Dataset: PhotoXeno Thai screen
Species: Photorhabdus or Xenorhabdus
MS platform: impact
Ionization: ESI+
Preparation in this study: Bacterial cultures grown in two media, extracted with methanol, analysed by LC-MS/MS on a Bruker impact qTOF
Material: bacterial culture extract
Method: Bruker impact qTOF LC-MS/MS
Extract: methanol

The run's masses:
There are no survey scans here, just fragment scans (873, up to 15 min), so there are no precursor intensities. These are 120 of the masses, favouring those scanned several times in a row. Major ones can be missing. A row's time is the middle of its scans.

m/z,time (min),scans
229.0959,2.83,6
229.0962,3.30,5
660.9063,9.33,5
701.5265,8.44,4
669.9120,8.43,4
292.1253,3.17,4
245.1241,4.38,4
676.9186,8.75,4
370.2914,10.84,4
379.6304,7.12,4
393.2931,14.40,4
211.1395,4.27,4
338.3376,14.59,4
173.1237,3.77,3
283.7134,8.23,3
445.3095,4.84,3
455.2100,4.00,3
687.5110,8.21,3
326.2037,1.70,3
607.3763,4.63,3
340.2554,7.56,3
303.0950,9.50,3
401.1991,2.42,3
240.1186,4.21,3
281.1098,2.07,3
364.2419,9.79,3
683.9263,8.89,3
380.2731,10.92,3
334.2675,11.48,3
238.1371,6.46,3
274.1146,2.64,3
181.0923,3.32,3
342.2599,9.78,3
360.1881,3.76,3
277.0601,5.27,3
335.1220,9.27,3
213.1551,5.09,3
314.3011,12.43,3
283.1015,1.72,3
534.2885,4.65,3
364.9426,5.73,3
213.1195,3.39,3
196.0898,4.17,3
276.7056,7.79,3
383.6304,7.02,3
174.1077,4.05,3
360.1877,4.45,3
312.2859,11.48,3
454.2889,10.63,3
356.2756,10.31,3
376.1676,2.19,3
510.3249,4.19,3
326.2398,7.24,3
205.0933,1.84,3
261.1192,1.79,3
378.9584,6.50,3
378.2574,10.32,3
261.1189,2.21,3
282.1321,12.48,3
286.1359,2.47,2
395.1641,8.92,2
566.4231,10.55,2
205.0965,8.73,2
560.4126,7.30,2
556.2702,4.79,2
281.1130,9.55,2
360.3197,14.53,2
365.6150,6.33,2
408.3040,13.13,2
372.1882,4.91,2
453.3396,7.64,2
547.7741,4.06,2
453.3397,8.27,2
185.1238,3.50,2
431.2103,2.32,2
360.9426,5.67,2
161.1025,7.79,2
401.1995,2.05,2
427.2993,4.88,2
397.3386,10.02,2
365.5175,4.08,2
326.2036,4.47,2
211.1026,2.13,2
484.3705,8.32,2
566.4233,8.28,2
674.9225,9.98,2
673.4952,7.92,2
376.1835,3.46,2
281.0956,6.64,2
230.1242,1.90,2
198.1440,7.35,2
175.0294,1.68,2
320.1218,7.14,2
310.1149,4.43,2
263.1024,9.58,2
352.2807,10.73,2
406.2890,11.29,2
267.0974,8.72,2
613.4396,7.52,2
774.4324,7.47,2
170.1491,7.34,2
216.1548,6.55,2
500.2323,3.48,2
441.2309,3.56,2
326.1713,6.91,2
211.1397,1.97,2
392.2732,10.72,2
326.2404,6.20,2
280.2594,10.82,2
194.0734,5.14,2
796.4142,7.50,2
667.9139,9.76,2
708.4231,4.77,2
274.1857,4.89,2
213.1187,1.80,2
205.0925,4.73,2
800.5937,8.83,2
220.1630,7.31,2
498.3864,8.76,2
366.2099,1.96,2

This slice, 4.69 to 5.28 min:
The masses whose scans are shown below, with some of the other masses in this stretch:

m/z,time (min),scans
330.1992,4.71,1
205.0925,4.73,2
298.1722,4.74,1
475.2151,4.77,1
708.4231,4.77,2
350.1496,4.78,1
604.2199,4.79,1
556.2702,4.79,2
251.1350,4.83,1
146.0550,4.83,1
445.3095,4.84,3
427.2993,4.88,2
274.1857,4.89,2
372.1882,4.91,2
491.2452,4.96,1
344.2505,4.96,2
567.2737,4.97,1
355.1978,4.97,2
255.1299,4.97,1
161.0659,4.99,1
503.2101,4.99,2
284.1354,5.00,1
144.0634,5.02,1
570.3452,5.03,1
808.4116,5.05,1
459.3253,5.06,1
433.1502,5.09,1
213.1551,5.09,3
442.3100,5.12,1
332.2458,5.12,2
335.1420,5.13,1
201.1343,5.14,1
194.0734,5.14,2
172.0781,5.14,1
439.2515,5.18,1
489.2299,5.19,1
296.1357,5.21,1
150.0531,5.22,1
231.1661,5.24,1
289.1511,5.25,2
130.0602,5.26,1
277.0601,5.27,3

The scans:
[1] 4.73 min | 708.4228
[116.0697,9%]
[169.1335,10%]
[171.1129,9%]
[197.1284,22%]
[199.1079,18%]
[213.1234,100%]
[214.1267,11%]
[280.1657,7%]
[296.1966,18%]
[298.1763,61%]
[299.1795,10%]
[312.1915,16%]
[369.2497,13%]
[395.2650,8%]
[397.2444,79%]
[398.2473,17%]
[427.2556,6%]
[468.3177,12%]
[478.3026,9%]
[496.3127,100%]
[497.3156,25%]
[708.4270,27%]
Likely CC(C)C(NC(=O)C(NC(=O)C1CCCN1C(=O)C(N)C(C)O)C(C)C)C(=O)NC(C(=O)N1CCCC1C(=O)N1CCCC1C(=O)O)C(C)C or a close isomer (C34H57N7O9, [M+H]+). Confidence 0.79. Class: Polypeptides.
Peaks: 116.0697: C5H10NO2+; 169.1335: C9H17N2O+; 171.1129: C8H15N2O2+; 197.1284: C10H17N2O2+; 199.1079: C9H15N2O3+; 213.1234: C10H17N2O3+; 708.4270: C34H58N7O9+ precursor

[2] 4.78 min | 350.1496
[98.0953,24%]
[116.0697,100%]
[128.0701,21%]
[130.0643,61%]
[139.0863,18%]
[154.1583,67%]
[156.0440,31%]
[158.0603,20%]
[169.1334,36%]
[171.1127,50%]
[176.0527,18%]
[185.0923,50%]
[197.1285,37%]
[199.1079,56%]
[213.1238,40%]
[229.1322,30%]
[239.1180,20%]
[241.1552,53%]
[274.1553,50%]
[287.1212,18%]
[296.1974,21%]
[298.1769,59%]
Small ions: 154.1583 C10H20N+, 116.0697 C5H10NO2+, 98.0953 C6H12N+. Formula candidates: C17H24N3O3S+, score 0.20.

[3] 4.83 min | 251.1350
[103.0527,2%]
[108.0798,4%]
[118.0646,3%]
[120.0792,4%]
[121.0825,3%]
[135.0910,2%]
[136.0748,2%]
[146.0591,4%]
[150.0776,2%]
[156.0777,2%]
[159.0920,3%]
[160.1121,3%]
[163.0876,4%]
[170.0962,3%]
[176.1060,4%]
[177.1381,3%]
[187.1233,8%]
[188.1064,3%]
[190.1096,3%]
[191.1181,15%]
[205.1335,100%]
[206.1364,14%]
Formula candidates: C13H19N2O3+, score 0.51. If right, neutral C13H18N2O3, [M+H]+. Assuming C13H19N2O3+: peaks explained: 205.1335 C12H17N2O+, 191.1181 C11H15N2O+, 187.1233 C12H15N2+, 176.1060 C11H14NO+, 163.0876 C9H11N2O+, 146.0591 C9H8NO+, 120.0792 C8H10N+, 108.0798 C7H10N+.

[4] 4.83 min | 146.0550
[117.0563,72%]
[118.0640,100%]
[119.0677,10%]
Ion formula probably C7H9NNaO+. A better scan would help confirm this.

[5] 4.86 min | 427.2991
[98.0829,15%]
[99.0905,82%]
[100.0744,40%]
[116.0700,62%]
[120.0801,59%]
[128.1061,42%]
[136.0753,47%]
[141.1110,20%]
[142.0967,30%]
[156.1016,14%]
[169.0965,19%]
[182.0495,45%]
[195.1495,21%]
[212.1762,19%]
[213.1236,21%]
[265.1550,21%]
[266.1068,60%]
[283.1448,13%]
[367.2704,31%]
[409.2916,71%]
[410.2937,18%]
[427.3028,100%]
Tentatively leupeptin, CC(=O)NC(CC(C)C)C(=O)NC(CC(C)C)C(=O)NC(C=O)CCCNC(=N)N or a related isomer (C20H38N6O4, [M+H]+). Confidence 0.68. Class: Carboxylic acids and derivatives.
Ranked candidates for C20H38N6O4 [M+H]+: 15% leupeptin, CC(=O)NC(CC(C)C)C(=O)NC(CC(C)C)C(=O)NC(C=O)CCCNC(=N)N; 4% CCC(C)C(NC(=O)C(CC(C)C)NC(C)=O)C(=O)NC1CCCN(C(=N)N)C1O; 81% other
Peaks: 99.0905: C5H11N2+; 100.0744: C5H10NO+; 116.0700: C5H10NO2+; 120.0801: C8H10N+; 128.1061: C7H14NO+; 136.0753: C8H10NO+; 141.1110: C6H13N4+; 142.0967: C6H12N3O+; 156.1016: C8H14NO2+; 169.0965: C8H13N2O2+; 195.1495: C11H19N2O+; 213.1236: C10H17N2O3+; 265.1550: C14H21N2O3+; 367.2704: C19H35N4O3+ loss of CH4N2O; 409.2916: C20H37N6O3+ loss of H2O; 427.3028: C20H39N6O4+ precursor

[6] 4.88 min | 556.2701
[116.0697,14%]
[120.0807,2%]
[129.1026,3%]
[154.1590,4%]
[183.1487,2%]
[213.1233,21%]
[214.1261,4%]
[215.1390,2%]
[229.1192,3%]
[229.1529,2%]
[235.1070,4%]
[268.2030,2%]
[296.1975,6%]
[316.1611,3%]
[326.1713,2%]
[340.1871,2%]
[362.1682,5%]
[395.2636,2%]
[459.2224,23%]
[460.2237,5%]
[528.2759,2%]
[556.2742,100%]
Likely formula C26H39N5O7 ([M+Na]+, ion C26H39N5NaO7+). Confidence 0.78.
Peaks: 116.0697: C5H10NO2+; 120.0807: C8H10N+; 154.1590: C10H20N+; 183.1487: C10H19N2O+; 528.2759: C25H39N5NaO6+ loss of CO; 556.2742: C26H39N5NaO7+ precursor

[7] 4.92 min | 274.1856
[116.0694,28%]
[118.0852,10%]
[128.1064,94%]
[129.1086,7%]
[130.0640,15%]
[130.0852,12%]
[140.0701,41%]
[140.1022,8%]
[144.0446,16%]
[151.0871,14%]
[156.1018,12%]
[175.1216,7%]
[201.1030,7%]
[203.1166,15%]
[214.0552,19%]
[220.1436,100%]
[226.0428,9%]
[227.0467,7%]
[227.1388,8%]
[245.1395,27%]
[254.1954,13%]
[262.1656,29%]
Small ions: 118.0852 C5H12NO2+, 116.0694 C5H10NO2+.

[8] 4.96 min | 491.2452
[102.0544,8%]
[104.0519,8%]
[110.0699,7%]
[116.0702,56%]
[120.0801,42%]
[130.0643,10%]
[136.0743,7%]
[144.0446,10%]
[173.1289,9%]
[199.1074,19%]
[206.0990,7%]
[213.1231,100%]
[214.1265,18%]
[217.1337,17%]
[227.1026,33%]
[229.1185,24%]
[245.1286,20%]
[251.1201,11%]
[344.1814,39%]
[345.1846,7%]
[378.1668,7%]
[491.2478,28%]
Likely formula C24H34N4O7 ([M+H]+, ion C24H35N4O7+). Confidence 0.82.
Peaks: 102.0544: C4H8NO2+; 110.0699: C5H8N3+; 116.0702: C5H10NO2+; 120.0801: C8H10N+; 130.0643: C9H8N+; 136.0743: C8H10NO+; 144.0446: C9H6NO+; 173.1289: C8H17N2O2+; 199.1074: C9H15N2O3+; 213.1231: C10H17N2O3+; 217.1337: C13H17N2O+; 227.1026: C10H15N2O4+; 251.1201: C9H19N2O6+; 491.2478: C24H35N4O7+ precursor

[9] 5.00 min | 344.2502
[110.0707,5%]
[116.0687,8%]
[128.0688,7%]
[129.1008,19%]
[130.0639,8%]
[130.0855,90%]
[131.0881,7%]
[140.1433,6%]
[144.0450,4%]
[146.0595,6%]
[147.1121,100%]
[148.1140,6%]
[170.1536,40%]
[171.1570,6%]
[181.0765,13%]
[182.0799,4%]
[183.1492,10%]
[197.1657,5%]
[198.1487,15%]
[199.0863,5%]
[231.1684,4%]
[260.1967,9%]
Likely formula C17H33N3O4 ([M+H]+, ion C17H34N3O4+). Confidence 0.76.
Peaks: 110.0707: C5H8N3+; 116.0687: C5H10NO2+; 128.0688: C6H10NO2+; 130.0639: C9H8N+; 130.0855: C6H12NO2+; 140.1433: C9H18N+; 144.0450: C9H6NO+; 146.0595: C9H8NO+; 147.1121: C6H15N2O2+; 170.1536: C10H20NO+; 183.1492: C10H19N2O+; 197.1657: C11H21N2O+; 198.1487: C11H20NO2+

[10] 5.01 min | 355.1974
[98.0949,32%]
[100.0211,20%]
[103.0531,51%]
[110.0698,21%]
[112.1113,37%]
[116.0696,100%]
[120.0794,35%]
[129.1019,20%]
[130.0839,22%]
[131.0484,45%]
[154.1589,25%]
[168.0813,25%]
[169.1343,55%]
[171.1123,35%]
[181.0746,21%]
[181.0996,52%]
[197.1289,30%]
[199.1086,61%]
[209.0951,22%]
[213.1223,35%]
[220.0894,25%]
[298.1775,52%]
Ion formula probably C21H27N2O3+. A better scan would help confirm this. Confidence 0.73.
Peaks: 98.0949: C6H12N+; 103.0531: C8H7+; 112.1113: C7H14N+; 116.0696: C5H10NO2+; 120.0794: C8H10N+; 130.0839: C6H12NO2+; 131.0484: C9H7O+; 154.1589: C10H20N+; 168.0813: C12H10N+; 169.1343: C9H17N2O+; 171.1123: C8H15N2O2+; 181.0746: C12H9N2+; 181.0996: C14H13+; 197.1289: C10H17N2O2+; 209.0951: C15H13O+; 213.1223: C10H17N2O3+; 298.1775: C19H24NO2+ loss of C2H3NO

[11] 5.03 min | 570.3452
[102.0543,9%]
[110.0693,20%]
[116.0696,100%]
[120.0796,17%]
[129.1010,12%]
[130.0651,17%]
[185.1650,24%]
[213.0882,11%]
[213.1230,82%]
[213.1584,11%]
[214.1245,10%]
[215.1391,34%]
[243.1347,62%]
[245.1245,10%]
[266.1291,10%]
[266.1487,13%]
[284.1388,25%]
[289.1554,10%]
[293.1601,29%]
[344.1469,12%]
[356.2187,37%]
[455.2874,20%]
Small ions: 116.0696 C5H10NO2+, 102.0543 C4H8NO2+.

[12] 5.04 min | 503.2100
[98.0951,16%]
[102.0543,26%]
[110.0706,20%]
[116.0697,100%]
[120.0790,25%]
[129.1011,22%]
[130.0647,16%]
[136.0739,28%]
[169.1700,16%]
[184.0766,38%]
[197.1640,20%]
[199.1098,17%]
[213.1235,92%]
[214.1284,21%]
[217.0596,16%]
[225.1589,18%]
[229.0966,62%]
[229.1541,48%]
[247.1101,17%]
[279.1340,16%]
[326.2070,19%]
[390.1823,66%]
Small ions: 169.1700 C10H21N2+, 116.0697 C5H10NO2+, 102.0543 C4H8NO2+, 98.0951 C6H12N+.

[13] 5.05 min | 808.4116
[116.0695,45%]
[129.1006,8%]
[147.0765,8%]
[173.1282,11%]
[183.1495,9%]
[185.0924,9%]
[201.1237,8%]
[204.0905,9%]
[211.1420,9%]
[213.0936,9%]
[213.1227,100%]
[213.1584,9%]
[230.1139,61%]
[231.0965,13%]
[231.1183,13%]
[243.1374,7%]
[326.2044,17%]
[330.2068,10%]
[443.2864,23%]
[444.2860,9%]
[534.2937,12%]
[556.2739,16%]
Small ions: 116.0695 C5H10NO2+.

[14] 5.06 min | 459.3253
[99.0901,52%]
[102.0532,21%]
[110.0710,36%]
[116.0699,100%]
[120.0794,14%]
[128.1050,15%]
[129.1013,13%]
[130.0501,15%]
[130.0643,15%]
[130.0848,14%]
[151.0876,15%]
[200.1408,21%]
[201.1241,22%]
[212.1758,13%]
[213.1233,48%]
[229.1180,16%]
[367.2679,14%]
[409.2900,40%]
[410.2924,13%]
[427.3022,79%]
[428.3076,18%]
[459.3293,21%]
Neutral losses: CH4O to 427.3022. Small ions: 116.0699 C5H10NO2+, 102.0532 C4H8NO2+, 99.0901 C5H11N2+.

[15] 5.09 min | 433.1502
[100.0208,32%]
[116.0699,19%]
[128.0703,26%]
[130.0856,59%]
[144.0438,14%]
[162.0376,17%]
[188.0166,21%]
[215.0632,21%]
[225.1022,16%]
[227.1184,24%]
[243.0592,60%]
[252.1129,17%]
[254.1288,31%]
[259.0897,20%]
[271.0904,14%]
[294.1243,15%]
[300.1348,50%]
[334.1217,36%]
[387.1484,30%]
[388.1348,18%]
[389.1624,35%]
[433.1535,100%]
Neutral losses: CO2 to 389.1624, CH2O2 to 387.1484. Small ions: 116.0699 C5H10NO2+. Formula candidates: C20H25N4O5S+, score 0.20.

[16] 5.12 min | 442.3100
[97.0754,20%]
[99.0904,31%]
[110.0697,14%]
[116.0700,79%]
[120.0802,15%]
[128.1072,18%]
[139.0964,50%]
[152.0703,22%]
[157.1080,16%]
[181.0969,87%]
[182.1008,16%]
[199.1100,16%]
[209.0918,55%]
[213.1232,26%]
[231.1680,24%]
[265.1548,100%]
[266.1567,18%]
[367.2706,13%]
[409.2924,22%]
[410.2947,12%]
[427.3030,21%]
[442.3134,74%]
Small ions: 116.0700 C5H10NO2+, 99.0904 C5H11N2+.

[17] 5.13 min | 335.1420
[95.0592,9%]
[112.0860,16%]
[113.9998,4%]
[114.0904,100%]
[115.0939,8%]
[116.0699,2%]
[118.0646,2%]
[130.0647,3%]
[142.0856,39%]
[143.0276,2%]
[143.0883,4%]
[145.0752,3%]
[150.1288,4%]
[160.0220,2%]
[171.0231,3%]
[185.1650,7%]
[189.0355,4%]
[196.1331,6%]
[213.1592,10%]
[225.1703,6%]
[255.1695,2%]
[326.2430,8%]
Formula candidates: C13H23N2O8+, score 0.28; C17H23N2O3S+, score 0.09.

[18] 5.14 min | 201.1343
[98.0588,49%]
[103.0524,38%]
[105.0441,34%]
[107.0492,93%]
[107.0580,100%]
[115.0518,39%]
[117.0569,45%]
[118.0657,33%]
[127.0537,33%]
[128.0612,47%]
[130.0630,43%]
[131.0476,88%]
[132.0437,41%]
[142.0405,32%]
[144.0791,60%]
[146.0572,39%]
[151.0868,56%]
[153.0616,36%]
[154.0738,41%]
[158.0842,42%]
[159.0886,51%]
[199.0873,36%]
Neutral losses: C3H6 to 159.0886.

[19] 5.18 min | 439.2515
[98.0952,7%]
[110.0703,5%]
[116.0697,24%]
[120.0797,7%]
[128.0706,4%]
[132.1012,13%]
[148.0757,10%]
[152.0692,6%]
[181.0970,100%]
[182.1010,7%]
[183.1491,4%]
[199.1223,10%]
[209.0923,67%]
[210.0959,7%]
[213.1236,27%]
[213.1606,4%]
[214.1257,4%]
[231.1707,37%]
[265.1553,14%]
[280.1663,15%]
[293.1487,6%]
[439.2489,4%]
Ion formula probably C21H35N4O6+. Confidence 0.79.
Peaks: 98.0952: C6H12N+; 110.0703: C5H8N3+; 116.0697: C5H10NO2+; 120.0797: C8H10N+; 132.1012: C6H14NO2+; 148.0757: C9H10NO+; 152.0692: C8H10NO2+; 181.0970: C9H13N2O2+; 183.1491: C10H19N2O+; 199.1223: C13H15N2+; 209.0923: C10H13N2O3+; 439.2489: C21H35N4O6+ precursor

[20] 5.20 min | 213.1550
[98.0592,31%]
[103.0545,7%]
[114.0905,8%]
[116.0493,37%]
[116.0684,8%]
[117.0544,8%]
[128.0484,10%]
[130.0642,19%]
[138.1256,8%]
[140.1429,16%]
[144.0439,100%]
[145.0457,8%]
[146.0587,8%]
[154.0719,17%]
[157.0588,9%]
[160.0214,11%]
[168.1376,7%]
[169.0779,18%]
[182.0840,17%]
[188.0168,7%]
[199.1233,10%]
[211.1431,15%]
Small ions: 140.1429 C9H18N+, 116.0684 C5H10NO2+.

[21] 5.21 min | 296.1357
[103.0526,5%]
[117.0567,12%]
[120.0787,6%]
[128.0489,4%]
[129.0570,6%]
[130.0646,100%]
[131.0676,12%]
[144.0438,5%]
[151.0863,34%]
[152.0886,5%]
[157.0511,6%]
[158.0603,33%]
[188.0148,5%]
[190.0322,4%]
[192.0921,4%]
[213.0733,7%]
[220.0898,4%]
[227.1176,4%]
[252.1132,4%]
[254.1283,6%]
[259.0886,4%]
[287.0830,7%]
Ion formula probably C17H18N3O2+. Confidence 0.51.
Peaks: 103.0526: C8H7+; 120.0787: C8H10N+; 130.0646: C9H8N+; 144.0438: C9H6NO+; 151.0863: C8H11N2O+; 158.0603: C10H8NO+; 254.1283: C15H16N3O+ loss of C2H2O

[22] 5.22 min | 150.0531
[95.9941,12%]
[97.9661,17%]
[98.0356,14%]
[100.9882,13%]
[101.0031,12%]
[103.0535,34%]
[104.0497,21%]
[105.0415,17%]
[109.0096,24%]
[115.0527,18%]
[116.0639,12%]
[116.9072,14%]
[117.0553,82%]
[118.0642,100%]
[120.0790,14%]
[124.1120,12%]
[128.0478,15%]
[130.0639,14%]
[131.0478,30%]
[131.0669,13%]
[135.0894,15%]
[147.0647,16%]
Ion formula probably C8H8NO2+. Some main peaks are unassigned, so the spectrum may be mixed.

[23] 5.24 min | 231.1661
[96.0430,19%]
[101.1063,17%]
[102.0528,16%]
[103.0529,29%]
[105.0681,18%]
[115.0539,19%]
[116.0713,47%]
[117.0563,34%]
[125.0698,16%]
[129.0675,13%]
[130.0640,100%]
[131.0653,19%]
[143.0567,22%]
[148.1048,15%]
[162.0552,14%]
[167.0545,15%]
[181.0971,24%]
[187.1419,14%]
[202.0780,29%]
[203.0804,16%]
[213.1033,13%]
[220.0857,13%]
Small ions: 102.0528 C4H8NO2+.

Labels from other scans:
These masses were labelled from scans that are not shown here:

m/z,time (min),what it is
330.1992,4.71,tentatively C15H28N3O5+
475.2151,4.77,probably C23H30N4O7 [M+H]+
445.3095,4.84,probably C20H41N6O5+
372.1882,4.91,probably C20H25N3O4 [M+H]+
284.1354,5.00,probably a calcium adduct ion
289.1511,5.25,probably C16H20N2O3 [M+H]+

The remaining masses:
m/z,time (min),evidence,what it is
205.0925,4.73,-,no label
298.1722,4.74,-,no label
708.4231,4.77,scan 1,"likely CC(C)C(NC(=O)C(NC(=O)C1CCCN1C(=O)C(N)C(C)O)C(C)C)C(=O)NC(C(=O)N1CCCC1C(=O)N1CCCC1C(=O)O)C(C)C or an isomer, C34H57N7O9 [M+H]+"
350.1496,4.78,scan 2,no label
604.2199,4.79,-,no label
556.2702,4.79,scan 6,probably C26H39N5O7 [M+Na]+
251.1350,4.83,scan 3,no label
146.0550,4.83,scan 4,tentatively C7H9NNaO+
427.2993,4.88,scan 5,"tentatively leupeptin or an isomer, C20H38N6O4 [M+H]+"
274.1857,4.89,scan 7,no label
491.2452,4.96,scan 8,probably C24H34N4O7 [M+H]+
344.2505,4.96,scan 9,probably C17H33N3O4 [M+H]+
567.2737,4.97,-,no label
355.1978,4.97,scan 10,tentatively C21H27N2O3+
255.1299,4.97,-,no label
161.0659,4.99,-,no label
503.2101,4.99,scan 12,no label
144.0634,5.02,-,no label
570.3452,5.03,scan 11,no label
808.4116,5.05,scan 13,no label
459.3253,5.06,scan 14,no label
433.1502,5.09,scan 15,no label
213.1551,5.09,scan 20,no label
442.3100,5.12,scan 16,no label
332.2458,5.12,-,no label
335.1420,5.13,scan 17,no label
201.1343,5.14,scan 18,no label
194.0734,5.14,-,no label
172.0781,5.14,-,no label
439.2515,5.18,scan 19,tentatively C21H35N4O6+
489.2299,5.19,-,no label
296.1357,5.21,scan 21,tentatively C17H18N3O2+
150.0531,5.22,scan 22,tentatively C8H8NO2+ (the spectrum may be mixed)
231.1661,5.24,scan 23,no label
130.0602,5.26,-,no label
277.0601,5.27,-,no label